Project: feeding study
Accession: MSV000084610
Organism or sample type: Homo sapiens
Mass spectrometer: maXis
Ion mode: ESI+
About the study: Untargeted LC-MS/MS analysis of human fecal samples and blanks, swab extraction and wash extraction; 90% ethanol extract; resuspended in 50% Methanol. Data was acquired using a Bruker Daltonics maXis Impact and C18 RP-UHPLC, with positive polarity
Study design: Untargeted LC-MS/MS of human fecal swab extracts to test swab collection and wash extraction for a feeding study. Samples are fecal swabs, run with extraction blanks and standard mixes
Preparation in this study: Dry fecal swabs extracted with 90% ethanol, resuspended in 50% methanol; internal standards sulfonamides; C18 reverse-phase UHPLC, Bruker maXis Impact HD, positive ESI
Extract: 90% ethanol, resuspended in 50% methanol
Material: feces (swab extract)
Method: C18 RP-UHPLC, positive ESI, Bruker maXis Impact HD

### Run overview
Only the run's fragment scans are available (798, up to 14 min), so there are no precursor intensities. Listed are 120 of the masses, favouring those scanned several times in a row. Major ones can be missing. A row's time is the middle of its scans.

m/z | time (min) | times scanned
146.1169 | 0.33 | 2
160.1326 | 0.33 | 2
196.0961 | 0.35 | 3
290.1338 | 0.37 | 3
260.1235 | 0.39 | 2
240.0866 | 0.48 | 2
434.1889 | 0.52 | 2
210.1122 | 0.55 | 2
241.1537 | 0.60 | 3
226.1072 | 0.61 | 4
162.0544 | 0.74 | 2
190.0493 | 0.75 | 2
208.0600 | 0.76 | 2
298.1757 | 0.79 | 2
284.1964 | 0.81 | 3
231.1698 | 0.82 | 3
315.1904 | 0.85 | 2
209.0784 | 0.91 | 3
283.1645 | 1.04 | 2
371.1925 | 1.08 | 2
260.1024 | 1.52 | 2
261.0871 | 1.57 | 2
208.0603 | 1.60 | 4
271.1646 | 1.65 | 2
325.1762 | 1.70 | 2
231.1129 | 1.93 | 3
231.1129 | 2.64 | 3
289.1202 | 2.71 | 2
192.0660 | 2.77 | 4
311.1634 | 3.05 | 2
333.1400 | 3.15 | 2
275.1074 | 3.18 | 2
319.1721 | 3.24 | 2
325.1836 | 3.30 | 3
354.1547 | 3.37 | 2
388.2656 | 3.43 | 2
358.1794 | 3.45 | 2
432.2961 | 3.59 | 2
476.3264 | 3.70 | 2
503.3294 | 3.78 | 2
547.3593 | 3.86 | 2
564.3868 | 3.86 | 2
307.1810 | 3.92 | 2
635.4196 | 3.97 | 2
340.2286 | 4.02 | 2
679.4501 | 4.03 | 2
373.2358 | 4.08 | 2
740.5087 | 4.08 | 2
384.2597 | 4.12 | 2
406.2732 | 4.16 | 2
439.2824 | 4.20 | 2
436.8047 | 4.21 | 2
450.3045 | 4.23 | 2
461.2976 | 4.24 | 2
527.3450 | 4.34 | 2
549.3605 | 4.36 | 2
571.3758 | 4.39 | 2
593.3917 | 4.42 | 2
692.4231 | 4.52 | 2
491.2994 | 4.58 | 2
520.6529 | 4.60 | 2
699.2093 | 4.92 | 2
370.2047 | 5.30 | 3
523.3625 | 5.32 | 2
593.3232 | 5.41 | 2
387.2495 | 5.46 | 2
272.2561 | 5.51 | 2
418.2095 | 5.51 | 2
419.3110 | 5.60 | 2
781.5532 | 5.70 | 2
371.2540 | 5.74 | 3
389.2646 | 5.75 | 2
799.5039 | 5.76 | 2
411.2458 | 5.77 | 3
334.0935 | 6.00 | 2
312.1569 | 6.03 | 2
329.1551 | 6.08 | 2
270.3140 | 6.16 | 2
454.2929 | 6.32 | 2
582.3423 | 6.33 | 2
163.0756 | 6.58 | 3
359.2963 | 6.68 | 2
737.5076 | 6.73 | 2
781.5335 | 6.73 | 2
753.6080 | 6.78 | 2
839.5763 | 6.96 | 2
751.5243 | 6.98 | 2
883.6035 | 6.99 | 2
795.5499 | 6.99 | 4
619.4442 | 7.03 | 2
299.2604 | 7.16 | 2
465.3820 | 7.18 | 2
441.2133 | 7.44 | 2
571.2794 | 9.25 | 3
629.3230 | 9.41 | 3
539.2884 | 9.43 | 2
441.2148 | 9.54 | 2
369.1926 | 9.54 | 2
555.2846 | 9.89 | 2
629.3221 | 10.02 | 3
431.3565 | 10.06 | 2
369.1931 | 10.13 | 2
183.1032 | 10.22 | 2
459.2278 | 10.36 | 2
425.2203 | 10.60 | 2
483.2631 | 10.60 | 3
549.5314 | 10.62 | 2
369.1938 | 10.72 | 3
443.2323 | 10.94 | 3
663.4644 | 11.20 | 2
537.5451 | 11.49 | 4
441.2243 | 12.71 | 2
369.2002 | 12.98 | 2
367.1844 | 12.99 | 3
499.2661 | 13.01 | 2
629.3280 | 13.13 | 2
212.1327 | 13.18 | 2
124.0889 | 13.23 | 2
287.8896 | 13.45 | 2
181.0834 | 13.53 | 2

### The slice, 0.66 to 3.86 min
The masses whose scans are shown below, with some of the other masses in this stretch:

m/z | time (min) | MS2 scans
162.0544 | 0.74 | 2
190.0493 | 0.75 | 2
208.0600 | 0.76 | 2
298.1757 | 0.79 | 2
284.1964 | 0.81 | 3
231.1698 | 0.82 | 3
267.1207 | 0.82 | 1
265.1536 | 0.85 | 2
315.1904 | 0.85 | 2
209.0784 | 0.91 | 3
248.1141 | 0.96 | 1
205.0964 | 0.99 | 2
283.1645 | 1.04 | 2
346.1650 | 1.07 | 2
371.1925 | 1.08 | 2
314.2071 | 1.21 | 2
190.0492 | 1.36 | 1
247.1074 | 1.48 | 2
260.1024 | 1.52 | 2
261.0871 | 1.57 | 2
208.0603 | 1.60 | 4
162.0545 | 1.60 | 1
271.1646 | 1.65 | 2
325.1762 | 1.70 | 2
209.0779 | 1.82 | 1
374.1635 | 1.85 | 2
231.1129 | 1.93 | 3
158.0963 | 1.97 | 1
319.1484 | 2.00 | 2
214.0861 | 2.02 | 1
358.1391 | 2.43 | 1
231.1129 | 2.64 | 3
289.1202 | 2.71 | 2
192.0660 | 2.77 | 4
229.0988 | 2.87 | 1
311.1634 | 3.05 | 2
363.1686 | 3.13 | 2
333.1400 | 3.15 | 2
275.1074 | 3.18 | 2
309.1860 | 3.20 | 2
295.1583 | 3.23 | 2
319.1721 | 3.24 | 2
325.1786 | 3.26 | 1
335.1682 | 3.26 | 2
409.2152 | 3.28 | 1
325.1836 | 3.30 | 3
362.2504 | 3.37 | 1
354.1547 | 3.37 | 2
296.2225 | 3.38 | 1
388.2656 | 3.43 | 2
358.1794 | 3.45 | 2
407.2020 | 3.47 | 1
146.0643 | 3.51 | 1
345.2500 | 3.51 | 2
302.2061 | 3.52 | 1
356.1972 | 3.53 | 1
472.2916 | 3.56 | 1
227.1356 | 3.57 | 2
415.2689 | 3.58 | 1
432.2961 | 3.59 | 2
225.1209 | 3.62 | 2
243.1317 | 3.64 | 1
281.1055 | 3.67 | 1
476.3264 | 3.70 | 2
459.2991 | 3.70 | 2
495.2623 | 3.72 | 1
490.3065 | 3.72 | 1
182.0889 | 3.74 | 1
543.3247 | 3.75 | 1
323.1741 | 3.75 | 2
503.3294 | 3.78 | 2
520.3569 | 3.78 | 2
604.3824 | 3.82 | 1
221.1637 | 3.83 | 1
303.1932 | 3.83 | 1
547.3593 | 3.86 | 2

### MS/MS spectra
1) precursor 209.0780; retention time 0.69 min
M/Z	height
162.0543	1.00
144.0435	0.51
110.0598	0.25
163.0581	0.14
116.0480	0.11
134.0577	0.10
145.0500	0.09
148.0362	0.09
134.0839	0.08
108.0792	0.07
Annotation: No confident match or formula.

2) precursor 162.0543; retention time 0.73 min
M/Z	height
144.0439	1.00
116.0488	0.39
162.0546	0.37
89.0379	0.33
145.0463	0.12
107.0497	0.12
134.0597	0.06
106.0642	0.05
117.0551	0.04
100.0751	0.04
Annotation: Ion formula C9H8NO2+; adduct and structure open. Confidence 1.00.
Fragment ions:
  m/z 89.0379 C7H5+ (loss of C2H3NO2)
  m/z 106.0642 C7H8N+ (loss of C2O2)
  m/z 107.0497 C7H7O+ (loss of C2HNO)
  m/z 116.0488 C8H6N+ (loss of CH2O2)
  m/z 134.0597 C8H8NO+ (loss of CO)
  m/z 144.0439 C9H6NO+ (loss of H2O)
  m/z 162.0546 C9H8NO2+ precursor

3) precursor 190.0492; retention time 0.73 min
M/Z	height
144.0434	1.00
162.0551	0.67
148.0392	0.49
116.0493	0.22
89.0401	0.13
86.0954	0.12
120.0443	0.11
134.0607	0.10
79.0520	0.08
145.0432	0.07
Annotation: Ion formula C10H8NO3+; adduct and structure open. Confidence 1.00.
Fragment ions:
  m/z 89.0401 C7H5+
  m/z 116.0493 C8H6N+ (loss of C2H2O3)
  m/z 120.0443 C7H6NO+ (loss of C3H2O2)
  m/z 134.0607 C8H8NO+ (loss of C2O2)
  m/z 144.0434 C9H6NO+ (loss of CH2O2)
  m/z 148.0392 C8H6NO2+ (loss of C2H2O)
  m/z 162.0551 C9H8NO2+ (loss of CO)

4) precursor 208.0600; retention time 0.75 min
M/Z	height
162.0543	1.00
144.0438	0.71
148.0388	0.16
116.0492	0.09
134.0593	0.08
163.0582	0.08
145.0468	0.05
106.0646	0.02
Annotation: C10H10NO4+; most likely C10H9NO4 as [M+H]+. No structure assigned. Confidence 1.00. Class: Indoles and derivatives.
Ranked candidates for C10H9NO4 [M+H]+:
  2-(7-hydroxy-2-oxo-1,3-dihydroindol-3-yl)acetic acid, O=C(O)CC1C(=O)Nc2c(O)cccc21 (0.14)
  2-(6-hydroxy-2-oxo-1,3-dihydroindol-3-yl)acetic acid, O=C(O)CC1C(=O)Nc2cc(O)ccc21 (0.05)
  2-(5-hydroxy-2-oxo-1,3-dihydroindol-3-yl)acetic acid, O=C(O)CC1C(=O)Nc2ccc(O)cc21 (in silico) (0.03)
  other (0.78)
Fragment ions:
  m/z 116.0492 C8H6N+ (loss of C2H4O4)
  m/z 134.0593 C8H8NO+ (loss of C2H2O3)
  m/z 144.0438 C9H6NO+ (loss of CH2O2 + H2O)
  m/z 148.0388 C8H6NO2+ (loss of C2H4O2)
  m/z 162.0543 C9H8NO2+ (loss of CH2O2)

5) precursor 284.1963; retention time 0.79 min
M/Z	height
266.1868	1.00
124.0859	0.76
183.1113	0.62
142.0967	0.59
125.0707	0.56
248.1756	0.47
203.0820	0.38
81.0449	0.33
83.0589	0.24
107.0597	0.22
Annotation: Tentative composition C14H26N3O3+. Confidence 0.52.
Ranked candidates for C14H25N3O3 [M+H]+:
  CCC(O)CCCCC(=O)NC(CO)Cc1cnc[nH]1 (in silico) (0.12)
  other (0.88)
Fragment ions:
  m/z 81.0449 C4H5N2+
  m/z 83.0589 C4H7N2+
  m/z 107.0597 C6H7N2+
  m/z 124.0859 C6H10N3+
  m/z 125.0707 C6H9N2O+
  m/z 142.0967 C6H12N3O+
  m/z 183.1113 C9H15N2O2+
  m/z 248.1756 C14H22N3O+ (loss of 2 H2O)
  m/z 266.1868 C14H24N3O2+ (loss of H2O)

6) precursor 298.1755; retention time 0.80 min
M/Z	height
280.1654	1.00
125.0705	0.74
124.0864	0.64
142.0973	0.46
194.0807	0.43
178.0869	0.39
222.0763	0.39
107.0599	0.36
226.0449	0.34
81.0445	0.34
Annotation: C14H24N3O4+; most likely C14H23N3O4 as [M+H]+. No structure assigned. Confidence 0.75.
Ranked candidates for C14H23N3O4 [M+H]+:
  O=C(O)CCCCCCC(=O)NC(CO)Cc1cnc[nH]1 (in silico) (0.21)
  other (0.79)
Fragment ions:
  m/z 81.0445 C4H5N2+
  m/z 107.0599 C6H7N2+
  m/z 124.0864 C6H10N3+
  m/z 125.0705 C6H9N2O+
  m/z 142.0973 C6H12N3O+
  m/z 178.0869 C10H12NO2+
  m/z 194.0807 C10H12NO3+
  m/z 280.1654 C14H22N3O3+ (loss of H2O)

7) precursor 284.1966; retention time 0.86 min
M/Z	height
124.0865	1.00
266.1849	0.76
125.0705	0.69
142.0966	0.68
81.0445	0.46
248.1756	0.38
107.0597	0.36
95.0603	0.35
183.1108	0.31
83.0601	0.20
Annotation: C14H26N3O3+; most likely C14H25N3O3 as [M+H]+. No structure assigned. Confidence 0.96.
Ranked candidates for C14H25N3O3 [M+H]+:
  CCCCCC(O)CC(=O)NC(CO)Cc1cnc[nH]1 (in silico) (0.07)
  CCC(O)CCCCC(=O)NC(CO)Cc1cnc[nH]1 (in silico) (0.03)
  O=C(CCCCCCCO)NC(CO)Cc1cnc[nH]1 (in silico) (0.03)
  other (0.87)
Fragment ions:
  m/z 81.0445 C4H5N2+
  m/z 83.0601 C4H7N2+
  m/z 95.0603 C5H7N2+
  m/z 107.0597 C6H7N2+
  m/z 124.0865 C6H10N3+
  m/z 125.0705 C6H9N2O+
  m/z 142.0966 C6H12N3O+
  m/z 248.1756 C14H22N3O+ (loss of 2 H2O)
  m/z 266.1849 C14H24N3O2+ (loss of H2O)

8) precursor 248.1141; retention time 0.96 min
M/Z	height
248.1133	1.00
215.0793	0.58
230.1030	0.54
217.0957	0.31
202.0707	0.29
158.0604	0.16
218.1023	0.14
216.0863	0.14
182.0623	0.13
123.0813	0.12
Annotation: Neutral losses: H2O to 230.1030, CH2O to 218.1023, CH4O to 216.0863, C2H6O to 202.0707.

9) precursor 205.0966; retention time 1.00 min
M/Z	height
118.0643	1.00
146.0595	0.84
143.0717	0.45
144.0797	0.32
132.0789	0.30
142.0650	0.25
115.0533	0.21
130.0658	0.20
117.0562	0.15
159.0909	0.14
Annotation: Putatively Tryptophan (C11H12N2O2, [M+H]+): NC(Cc1c[nH]c2ccccc12)C(=O)O. (Indoles and derivatives).
Fragment ions:
  m/z 115.0533 C9H7+ (loss of C2H6N2O2)
  m/z 118.0643 C8H8N+ (piece *c1c[nH]c2ccccc12)
  m/z 130.0658 C9H8N+ indolylmethyl (quinolinium)
  m/z 142.0650 C10H8N+ (loss of CH5NO2)
  m/z 144.0797 C10H10N+ (loss of CH3NO2)
  m/z 146.0595 C9H8NO+ (loss of C2H5NO)
  m/z 159.0909 C10H11N2+ tryptophan immonium

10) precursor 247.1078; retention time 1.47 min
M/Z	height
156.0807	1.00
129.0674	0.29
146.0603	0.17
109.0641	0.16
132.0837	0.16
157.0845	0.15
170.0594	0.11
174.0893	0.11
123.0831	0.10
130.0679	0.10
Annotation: C13H15N2O3+; most likely C13H14N2O3 as [M+H]+. No structure assigned. Confidence 0.94.
Ranked candidates for C13H14N2O3 [M+H]+:
  O=C(O)C1Cc2c([nH]c3ccccc23)C(CO)N1 (0.38)
  3-(2-acetyl-1H-indol-3-yl)-2-aminopropanoic acid, CC(=O)c1[nH]c2ccccc2c1CC(N)C(=O)O (0.04)
  3-(3-acetylindol-3-yl)-2-aminopropanoic acid, CC(=O)C1(CC(N)C(=O)O)C=Nc2ccccc21 (0.03)
  other (0.55)
Fragment ions:
  m/z 109.0641 C7H9O+
  m/z 129.0674 C5H9N2O2+
  m/z 146.0603 C9H8NO+
  m/z 156.0807 C11H10N+ (loss of C2H5NO3)
  m/z 170.0594 C11H8NO+ (loss of C2H7NO2)

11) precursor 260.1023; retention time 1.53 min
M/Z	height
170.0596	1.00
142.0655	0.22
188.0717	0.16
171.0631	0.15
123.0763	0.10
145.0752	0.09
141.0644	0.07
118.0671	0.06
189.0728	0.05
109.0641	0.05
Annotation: Formula candidates: C13H14N3O3+ 0.75. The first would be C13H13N3O3 as [M+H]+. Under C13H14N3O3+: peaks explained: 188.0717 C11H10NO2+, 170.0596 C11H8NO+, 145.0752 C9H9N2+, 142.0655 C10H8N+, 141.0644 C6H9N2O2+, 109.0641 C7H9O+.

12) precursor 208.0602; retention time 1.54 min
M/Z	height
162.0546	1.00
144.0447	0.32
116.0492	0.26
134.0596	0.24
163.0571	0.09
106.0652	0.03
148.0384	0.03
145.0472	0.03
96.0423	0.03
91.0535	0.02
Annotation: C10H10NO4+; most likely C10H9NO4 as [M+H]+. No structure assigned. Confidence 1.00. Class: Indoles and derivatives.
Ranked candidates for C10H9NO4 [M+H]+:
  2-(7-hydroxy-2-oxo-1,3-dihydroindol-3-yl)acetic acid, O=C(O)CC1C(=O)Nc2c(O)cccc21 (0.14)
  2-(6-hydroxy-2-oxo-1,3-dihydroindol-3-yl)acetic acid, O=C(O)CC1C(=O)Nc2cc(O)ccc21 (0.05)
  2-(5-hydroxy-2-oxo-1,3-dihydroindol-3-yl)acetic acid, O=C(O)CC1C(=O)Nc2ccc(O)cc21 (in silico) (0.03)
  other (0.78)
Fragment ions:
  m/z 116.0492 C8H6N+ (loss of C2H4O4)
  m/z 134.0596 C8H8NO+ (loss of C2H2O3)
  m/z 144.0447 C9H6NO+ (loss of CH2O2 + H2O)
  m/z 162.0546 C9H8NO2+ (loss of CH2O2)

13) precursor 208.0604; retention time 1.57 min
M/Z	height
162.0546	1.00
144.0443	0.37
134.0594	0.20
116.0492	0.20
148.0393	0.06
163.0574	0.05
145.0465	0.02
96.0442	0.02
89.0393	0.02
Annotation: C10H10NO4+; most likely C10H9NO4 as [M+H]+. No structure assigned. Confidence 1.00. Class: Indoles and derivatives.
Ranked candidates for C10H9NO4 [M+H]+:
  2-(7-hydroxy-2-oxo-1,3-dihydroindol-3-yl)acetic acid, O=C(O)CC1C(=O)Nc2c(O)cccc21 (0.14)
  2-(6-hydroxy-2-oxo-1,3-dihydroindol-3-yl)acetic acid, O=C(O)CC1C(=O)Nc2cc(O)ccc21 (0.05)
  2-(5-hydroxy-2-oxo-1,3-dihydroindol-3-yl)acetic acid, O=C(O)CC1C(=O)Nc2ccc(O)cc21 (in silico) (0.03)
  other (0.78)
Fragment ions:
  m/z 116.0492 C8H6N+ (loss of C2H4O4)
  m/z 134.0594 C8H8NO+ (loss of C2H2O3)
  m/z 144.0443 C9H6NO+ (loss of CH2O2 + H2O)
  m/z 148.0393 C8H6NO2+ (loss of C2H4O2)
  m/z 162.0546 C9H8NO2+ (loss of CH2O2)

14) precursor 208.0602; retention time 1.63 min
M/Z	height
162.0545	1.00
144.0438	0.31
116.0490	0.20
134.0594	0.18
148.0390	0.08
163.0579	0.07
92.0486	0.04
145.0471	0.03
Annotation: C10H10NO4+; most likely C10H9NO4 as [M+H]+. No structure assigned. Confidence 1.00. Class: Indoles and derivatives.
Ranked candidates for C10H9NO4 [M+H]+:
  2-(7-hydroxy-2-oxo-1,3-dihydroindol-3-yl)acetic acid, O=C(O)CC1C(=O)Nc2c(O)cccc21 (0.14)
  2-(6-hydroxy-2-oxo-1,3-dihydroindol-3-yl)acetic acid, O=C(O)CC1C(=O)Nc2cc(O)ccc21 (0.05)
  2-(5-hydroxy-2-oxo-1,3-dihydroindol-3-yl)acetic acid, O=C(O)CC1C(=O)Nc2ccc(O)cc21 (in silico) (0.03)
  other (0.78)
Fragment ions:
  m/z 116.0490 C8H6N+ (loss of C2H4O4)
  m/z 134.0594 C8H8NO+ (loss of C2H2O3)
  m/z 144.0438 C9H6NO+ (loss of CH2O2 + H2O)
  m/z 148.0390 C8H6NO2+ (loss of C2H4O2)
  m/z 162.0545 C9H8NO2+ (loss of CH2O2)

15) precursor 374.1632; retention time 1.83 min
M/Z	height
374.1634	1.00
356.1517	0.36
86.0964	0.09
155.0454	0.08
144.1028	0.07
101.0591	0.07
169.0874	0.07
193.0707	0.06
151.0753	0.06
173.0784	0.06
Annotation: Neutral losses: H2O to 356.1517. By mass alone: 86.0964 C5H12N+.

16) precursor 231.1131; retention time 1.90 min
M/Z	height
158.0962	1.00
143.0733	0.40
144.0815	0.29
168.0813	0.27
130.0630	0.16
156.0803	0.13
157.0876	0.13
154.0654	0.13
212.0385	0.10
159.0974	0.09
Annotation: [M+H]+ of Tetrahydroharman-3-carboxylic acid (C13H14N2O2); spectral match. OC(=O)C1Cc2c([nH]c3ccccc23)C(C)N1. Belongs to Alkaloids and derivatives / Harmala alkaloids.
Fragment ions:
  m/z 144.0815 C10H10N+ (loss of C3H5NO2)
  m/z 154.0654 C11H8N+ (loss of C2H7NO2)
  m/z 156.0803 C11H10N+ (loss of C2H5NO2)
  m/z 158.0962 C11H12N+ (loss of C2H3NO2)
  m/z 168.0813 C12H10N+ (loss of CH5NO2)

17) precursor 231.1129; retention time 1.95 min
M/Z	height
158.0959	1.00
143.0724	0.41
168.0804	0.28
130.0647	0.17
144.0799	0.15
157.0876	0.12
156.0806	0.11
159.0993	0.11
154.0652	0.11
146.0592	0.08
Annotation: C13H14N2O2, seen as [M+H]+. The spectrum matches Tetrahydroharman-3-carboxylic acid, CC1NC(C(=O)O)Cc2c1[nH]c1ccccc21 (MSI level 2). No standard was run, so an isomer is possible. (Alkaloids and derivatives / Harmala alkaloids).
Fragment ions:
  m/z 130.0647 C9H8N+ indolylmethyl (quinolinium)
  m/z 144.0799 C10H10N+ (loss of C3H5NO2)
  m/z 146.0592 C9H8NO+ (loss of C4H7NO)
  m/z 154.0652 C11H8N+ (loss of C2H7NO2)
  m/z 156.0806 C11H10N+ (loss of C2H5NO2)
  m/z 158.0959 C11H12N+ (loss of C2H3NO2)
  m/z 168.0804 C12H10N+ (loss of CH5NO2)

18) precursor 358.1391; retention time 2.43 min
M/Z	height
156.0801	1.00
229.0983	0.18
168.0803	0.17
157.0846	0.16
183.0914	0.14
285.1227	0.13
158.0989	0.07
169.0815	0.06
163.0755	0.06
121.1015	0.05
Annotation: Tentative composition C18H20N3O5+. Confidence 0.59.
Fragment ions:
  m/z 121.1015 C9H13+
  m/z 156.0801 C11H10N+
  m/z 163.0755 C10H11O2+
  m/z 168.0803 C12H10N+
  m/z 183.0914 C12H11N2+
  m/z 229.0983 C13H13N2O2+
  m/z 285.1227 C16H17N2O3+ (loss of C2H3NO2)

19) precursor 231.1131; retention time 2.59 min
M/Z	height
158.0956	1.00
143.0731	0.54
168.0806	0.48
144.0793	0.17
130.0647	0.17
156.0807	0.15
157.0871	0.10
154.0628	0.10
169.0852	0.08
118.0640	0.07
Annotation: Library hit: Tetrahydroharman-3-carboxylic acid; C13H14N2O2; [M+H]+; c12c([nH]c3ccccc13)C(C)NC(C(=O)O)C2. Stereochemistry is not determined. Class: Harmala alkaloids.
Fragment ions:
  m/z 118.0640 C8H8N+
  m/z 130.0647 C9H8N+ indolylmethyl (quinolinium)
  m/z 156.0807 C11H10N+ (loss of C2H5NO2)
  m/z 158.0956 C11H12N+ (loss of C2H3NO2)
  m/z 168.0806 C12H10N+ (loss of CH5NO2)

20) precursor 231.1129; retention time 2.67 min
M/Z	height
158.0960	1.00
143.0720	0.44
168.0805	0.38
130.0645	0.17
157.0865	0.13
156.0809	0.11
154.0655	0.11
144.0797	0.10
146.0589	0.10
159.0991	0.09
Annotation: Tetrahydroharman-3-carboxylic acid, C13H14N2O2, [M+H]+, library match (level 2). SMILES CC1NC(C(=O)O)Cc2c1[nH]c1ccccc21 No standard was run, so an isomer is possible. Belongs to Alkaloids and derivatives / Harmala alkaloids.
Fragment ions:
  m/z 130.0645 C9H8N+ indolylmethyl (quinolinium)
  m/z 144.0797 C10H10N+ (loss of C3H5NO2)
  m/z 146.0589 C9H8NO+ (loss of C4H7NO)
  m/z 154.0655 C11H8N+ (loss of C2H7NO2)
  m/z 156.0809 C11H10N+ (loss of C2H5NO2)
  m/z 158.0960 C11H12N+ (loss of C2H3NO2)
  m/z 168.0805 C12H10N+ (loss of CH5NO2)

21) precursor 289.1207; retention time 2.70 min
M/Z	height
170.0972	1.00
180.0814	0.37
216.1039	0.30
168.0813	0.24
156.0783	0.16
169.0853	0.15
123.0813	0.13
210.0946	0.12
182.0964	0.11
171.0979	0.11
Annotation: C15H17N2O4+; most likely C15H16N2O4 as [M+H]+. No structure assigned. Confidence 0.95.
Ranked candidates for C15H16N2O4 [M+H]+:
  O=C(O)CCC1NC(C(=O)O)Cc2c1[nH]c1ccccc21 (0.49)
  O=C(O)CCC1(C(=O)O)NCCc2c1[nH]c1ccccc21 (0.09)
  other (0.42)
Fragment ions:
  m/z 168.0813 C12H10N+
  m/z 169.0853 C9H13O3+
  m/z 170.0972 C12H12N+
  m/z 180.0814 C13H10N+
  m/z 182.0964 C13H12N+
  m/z 216.1039 C13H14NO2+ (loss of C2H3NO2)

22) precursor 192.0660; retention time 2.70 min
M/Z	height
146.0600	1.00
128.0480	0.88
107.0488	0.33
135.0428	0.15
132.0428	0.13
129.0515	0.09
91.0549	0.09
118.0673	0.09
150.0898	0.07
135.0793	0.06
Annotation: C10H9NO3, [M+H]+: (2-oxo-2,3-dihydro-1H-indol-3-yl)acetic acid or an isomer (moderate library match). c1ccc2c(c1)C(CC(=O)O)C(O)=N2 Alternative with the same formula: 2-oxo-1,2,3,4-tetrahydroquinoline-4-carboxylic acid (O=C1CC(C(=O)O)c2ccccc2N1). Class: Organoheterocyclic compounds > Indoles and derivatives.
Fragment ions:
  m/z 91.0549 C7H7+
  m/z 128.0480 C9H6N+ (loss of CH2O2 + H2O)
  m/z 132.0428 C8H6NO+ (loss of C2H4O2)
  m/z 146.0600 C9H8NO+ (loss of CH2O2)

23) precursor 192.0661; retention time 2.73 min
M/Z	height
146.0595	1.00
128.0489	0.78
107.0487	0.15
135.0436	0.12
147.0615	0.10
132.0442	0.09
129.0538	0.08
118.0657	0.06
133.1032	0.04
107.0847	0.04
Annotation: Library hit: (2-oxo-2,3-dihydro-1H-indol-3-yl)acetic acid; C10H9NO3; [M+H]+; O=C(O)CC1C(O)=Nc2ccccc21. The spectrum does not separate it from 2-oxo-1,2,3,4-tetrahydroquinoline-4-carboxylic acid (O=C1CC(C(=O)O)c2ccccc2N1). Compound class: Indoles and derivatives.
Fragment ions:
  m/z 118.0657 C8H8N+ (loss of C2H2O3)
  m/z 128.0489 C9H6N+ (loss of CH2O2 + H2O)
  m/z 132.0442 C8H6NO+ (loss of C2H4O2)
  m/z 146.0595 C9H8NO+ (loss of CH2O2)

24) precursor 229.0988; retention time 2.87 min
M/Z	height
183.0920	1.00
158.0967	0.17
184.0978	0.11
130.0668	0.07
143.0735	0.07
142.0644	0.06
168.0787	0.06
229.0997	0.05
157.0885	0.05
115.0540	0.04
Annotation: [M+H]+ of C13H12N2O2; best candidate, uncertain: CC1=NC(C(=O)O)Cc2c1[nH]c1ccccc21. Confidence 0.69.
Ranked candidates for C13H12N2O2 [M+H]+:
  CC1=NC(C(=O)O)Cc2c1[nH]c1ccccc21 (0.69)
  other (0.31)
Fragment ions:
  m/z 130.0668 C9H8N+ (loss of C4H5NO2)
  m/z 142.0644 C10H8N+ (loss of C3H5NO2)
  m/z 158.0967 C11H12N+ (loss of C2HNO2)
  m/z 183.0920 C12H11N2+ (loss of CH2O2)
  m/z 229.0997 C13H13N2O2+ precursor

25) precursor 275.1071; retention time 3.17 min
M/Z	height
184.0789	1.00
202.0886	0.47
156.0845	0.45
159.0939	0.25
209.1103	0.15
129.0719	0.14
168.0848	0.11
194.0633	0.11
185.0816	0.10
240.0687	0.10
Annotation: Formula candidates: C11H19N2O4S+ 0.14.

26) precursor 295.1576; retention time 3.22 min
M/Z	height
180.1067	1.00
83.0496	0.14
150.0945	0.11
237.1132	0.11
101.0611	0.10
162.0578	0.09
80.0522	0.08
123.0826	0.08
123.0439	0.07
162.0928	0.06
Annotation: By mass alone: 101.0611 C5H9O2+.

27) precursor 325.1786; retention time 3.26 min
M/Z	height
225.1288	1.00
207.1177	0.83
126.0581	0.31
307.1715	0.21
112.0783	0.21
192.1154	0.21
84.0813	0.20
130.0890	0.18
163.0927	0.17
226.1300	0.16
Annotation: By mass alone: 84.0813 C5H10N+.

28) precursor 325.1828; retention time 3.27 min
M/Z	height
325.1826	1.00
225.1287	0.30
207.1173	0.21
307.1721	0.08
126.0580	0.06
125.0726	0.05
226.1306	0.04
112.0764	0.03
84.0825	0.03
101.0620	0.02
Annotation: Neutral losses: H2O to 307.1721. By mass alone: 125.0726 C6H9N2O+, 84.0825 C5H10N+.

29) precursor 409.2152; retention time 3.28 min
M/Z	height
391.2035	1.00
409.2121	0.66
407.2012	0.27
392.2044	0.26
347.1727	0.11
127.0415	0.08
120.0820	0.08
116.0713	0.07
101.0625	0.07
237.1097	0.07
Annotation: Neutral losses: H2O to 391.2035. By mass alone: 116.0713 C5H10NO2+.

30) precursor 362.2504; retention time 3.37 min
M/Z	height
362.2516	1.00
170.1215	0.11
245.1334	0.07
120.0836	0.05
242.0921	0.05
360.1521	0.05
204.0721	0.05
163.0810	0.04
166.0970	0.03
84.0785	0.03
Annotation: No confident match or formula.

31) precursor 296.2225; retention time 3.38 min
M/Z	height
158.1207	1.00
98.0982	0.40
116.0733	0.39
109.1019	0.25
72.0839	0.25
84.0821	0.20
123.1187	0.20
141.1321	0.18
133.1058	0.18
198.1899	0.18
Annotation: By mass alone: 109.1019 C8H13+, 84.0821 C5H10N+.

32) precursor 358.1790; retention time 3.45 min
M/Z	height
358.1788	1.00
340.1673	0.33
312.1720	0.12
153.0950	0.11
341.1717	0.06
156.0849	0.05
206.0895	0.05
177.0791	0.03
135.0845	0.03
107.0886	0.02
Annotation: Neutral losses: H2O to 340.1673, CH2O2 to 312.1720.

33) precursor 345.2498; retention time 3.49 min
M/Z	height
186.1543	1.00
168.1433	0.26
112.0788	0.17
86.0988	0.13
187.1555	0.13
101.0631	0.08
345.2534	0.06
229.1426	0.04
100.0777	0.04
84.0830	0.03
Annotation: Tentative composition C16H33N4O4+. This spectrum alone may not be enough to confirm it. Some main peaks are unassigned, so the spectrum may be mixed.

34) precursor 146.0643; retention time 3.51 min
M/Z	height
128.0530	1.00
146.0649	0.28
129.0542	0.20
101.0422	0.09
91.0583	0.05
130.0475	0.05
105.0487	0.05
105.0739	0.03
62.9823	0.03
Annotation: Tentative composition C6H12NOS+. This spectrum alone may not be enough to confirm it. Confidence 0.60.
Fragment ions:
  m/z 91.0583 C4H11S+ (loss of C2HNO)
  m/z 101.0422 C5H9S+ (loss of CH3NO)
  m/z 128.0530 C6H10NS+ (loss of H2O)
  m/z 146.0649 C6H12NOS+ precursor

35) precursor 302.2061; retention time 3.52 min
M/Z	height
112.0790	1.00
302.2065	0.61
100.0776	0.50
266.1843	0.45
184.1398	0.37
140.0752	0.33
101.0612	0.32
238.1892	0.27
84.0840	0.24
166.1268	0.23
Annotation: Tentative composition C14H28N3O4+. A better scan would help confirm this. Some main peaks are unassigned, so the spectrum may be mixed.

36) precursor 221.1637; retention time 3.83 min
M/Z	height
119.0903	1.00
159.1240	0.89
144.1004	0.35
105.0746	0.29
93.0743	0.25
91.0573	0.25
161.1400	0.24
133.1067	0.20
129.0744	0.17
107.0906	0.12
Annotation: Not annotated.

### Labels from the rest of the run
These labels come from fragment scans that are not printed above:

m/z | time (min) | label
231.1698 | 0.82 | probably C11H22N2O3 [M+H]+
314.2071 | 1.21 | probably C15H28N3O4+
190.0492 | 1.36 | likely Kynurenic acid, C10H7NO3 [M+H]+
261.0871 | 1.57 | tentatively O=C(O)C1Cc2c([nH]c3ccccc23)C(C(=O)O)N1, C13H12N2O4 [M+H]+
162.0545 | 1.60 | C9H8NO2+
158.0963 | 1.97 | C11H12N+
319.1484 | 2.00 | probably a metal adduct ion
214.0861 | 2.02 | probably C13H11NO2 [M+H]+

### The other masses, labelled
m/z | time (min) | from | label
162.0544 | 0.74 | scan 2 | C9H8NO2+
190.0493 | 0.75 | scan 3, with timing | probably [M+H-H2O]+ of the molecule that gives 208.0600 (C10H9NO4)
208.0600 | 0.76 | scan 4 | probably C10H9NO4 [M+H]+
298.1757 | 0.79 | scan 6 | probably C14H23N3O4 [M+H]+
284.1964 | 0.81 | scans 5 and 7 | probably C14H25N3O3 [M+H]+
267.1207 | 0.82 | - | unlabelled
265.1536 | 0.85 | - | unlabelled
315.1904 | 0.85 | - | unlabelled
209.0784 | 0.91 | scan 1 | unlabelled
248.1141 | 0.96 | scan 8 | unlabelled
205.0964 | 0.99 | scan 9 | putatively Tryptophan, C11H12N2O2 [M+H]+
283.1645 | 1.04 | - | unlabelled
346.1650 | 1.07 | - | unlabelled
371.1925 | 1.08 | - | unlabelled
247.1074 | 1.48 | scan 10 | probably C13H14N2O3 [M+H]+
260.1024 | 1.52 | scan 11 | unlabelled
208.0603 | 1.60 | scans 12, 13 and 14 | probably C10H9NO4 [M+H]+
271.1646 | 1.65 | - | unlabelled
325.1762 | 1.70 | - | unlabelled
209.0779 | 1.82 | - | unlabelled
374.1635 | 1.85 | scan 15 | unlabelled
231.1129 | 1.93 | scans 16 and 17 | putatively Tetrahydroharman-3-carboxylic acid, C13H14N2O2 [M+H]+
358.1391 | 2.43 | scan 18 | tentatively C18H20N3O5+
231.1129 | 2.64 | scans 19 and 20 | putatively Tetrahydroharman-3-carboxylic acid, C13H14N2O2 [M+H]+
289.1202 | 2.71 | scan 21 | probably C15H16N2O4 [M+H]+
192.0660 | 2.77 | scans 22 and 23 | putatively (2-oxo-2,3-dihydro-1H-indol-3-yl)acetic acid or an isomer, C10H9NO3 [M+H]+
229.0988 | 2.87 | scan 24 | tentatively CC1=NC(C(=O)O)Cc2c1[nH]c1ccccc21, C13H12N2O2 [M+H]+
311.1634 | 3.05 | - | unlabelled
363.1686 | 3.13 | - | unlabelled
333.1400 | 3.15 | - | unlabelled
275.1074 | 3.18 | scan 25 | unlabelled
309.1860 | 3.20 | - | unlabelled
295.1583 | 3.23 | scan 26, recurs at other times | unlabelled (perhaps background, or a peak's tail)
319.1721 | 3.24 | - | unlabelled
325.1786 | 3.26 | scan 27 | unlabelled
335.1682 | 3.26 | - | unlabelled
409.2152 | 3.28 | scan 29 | unlabelled
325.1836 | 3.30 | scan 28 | unlabelled
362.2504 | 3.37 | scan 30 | unlabelled
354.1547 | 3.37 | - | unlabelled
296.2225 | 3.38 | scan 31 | unlabelled
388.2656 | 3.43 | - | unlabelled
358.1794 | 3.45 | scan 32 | unlabelled
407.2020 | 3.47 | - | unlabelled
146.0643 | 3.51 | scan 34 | tentatively C6H12NOS+
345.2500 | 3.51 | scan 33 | tentatively C16H33N4O4+ (the spectrum may be mixed)
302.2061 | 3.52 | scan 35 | tentatively C14H28N3O4+ (the spectrum may be mixed)
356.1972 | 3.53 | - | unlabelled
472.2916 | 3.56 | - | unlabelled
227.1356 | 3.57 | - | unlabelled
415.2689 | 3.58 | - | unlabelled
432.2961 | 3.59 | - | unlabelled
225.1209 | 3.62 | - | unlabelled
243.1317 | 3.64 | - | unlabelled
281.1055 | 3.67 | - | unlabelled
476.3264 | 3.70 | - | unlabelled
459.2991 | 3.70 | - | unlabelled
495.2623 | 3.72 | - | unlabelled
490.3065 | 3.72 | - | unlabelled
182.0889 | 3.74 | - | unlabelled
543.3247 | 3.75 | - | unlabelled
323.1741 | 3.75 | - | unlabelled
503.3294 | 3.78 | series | likely an ethoxylated polymer, in a series 44.026 Da apart in neutral mass
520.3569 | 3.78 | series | likely an ethoxylated polymer, in a series 44.026 Da apart in neutral mass
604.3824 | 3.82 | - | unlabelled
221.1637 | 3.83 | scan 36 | unlabelled
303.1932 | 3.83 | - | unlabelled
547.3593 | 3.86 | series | likely an ethoxylated polymer, in a series 44.026 Da apart in neutral mass

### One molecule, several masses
- At 0.76 min, 2 masses probably come from one molecule, C10H9NO4: 208.0600 [M+H]+ and 190.0493 [M+H-H2O]+.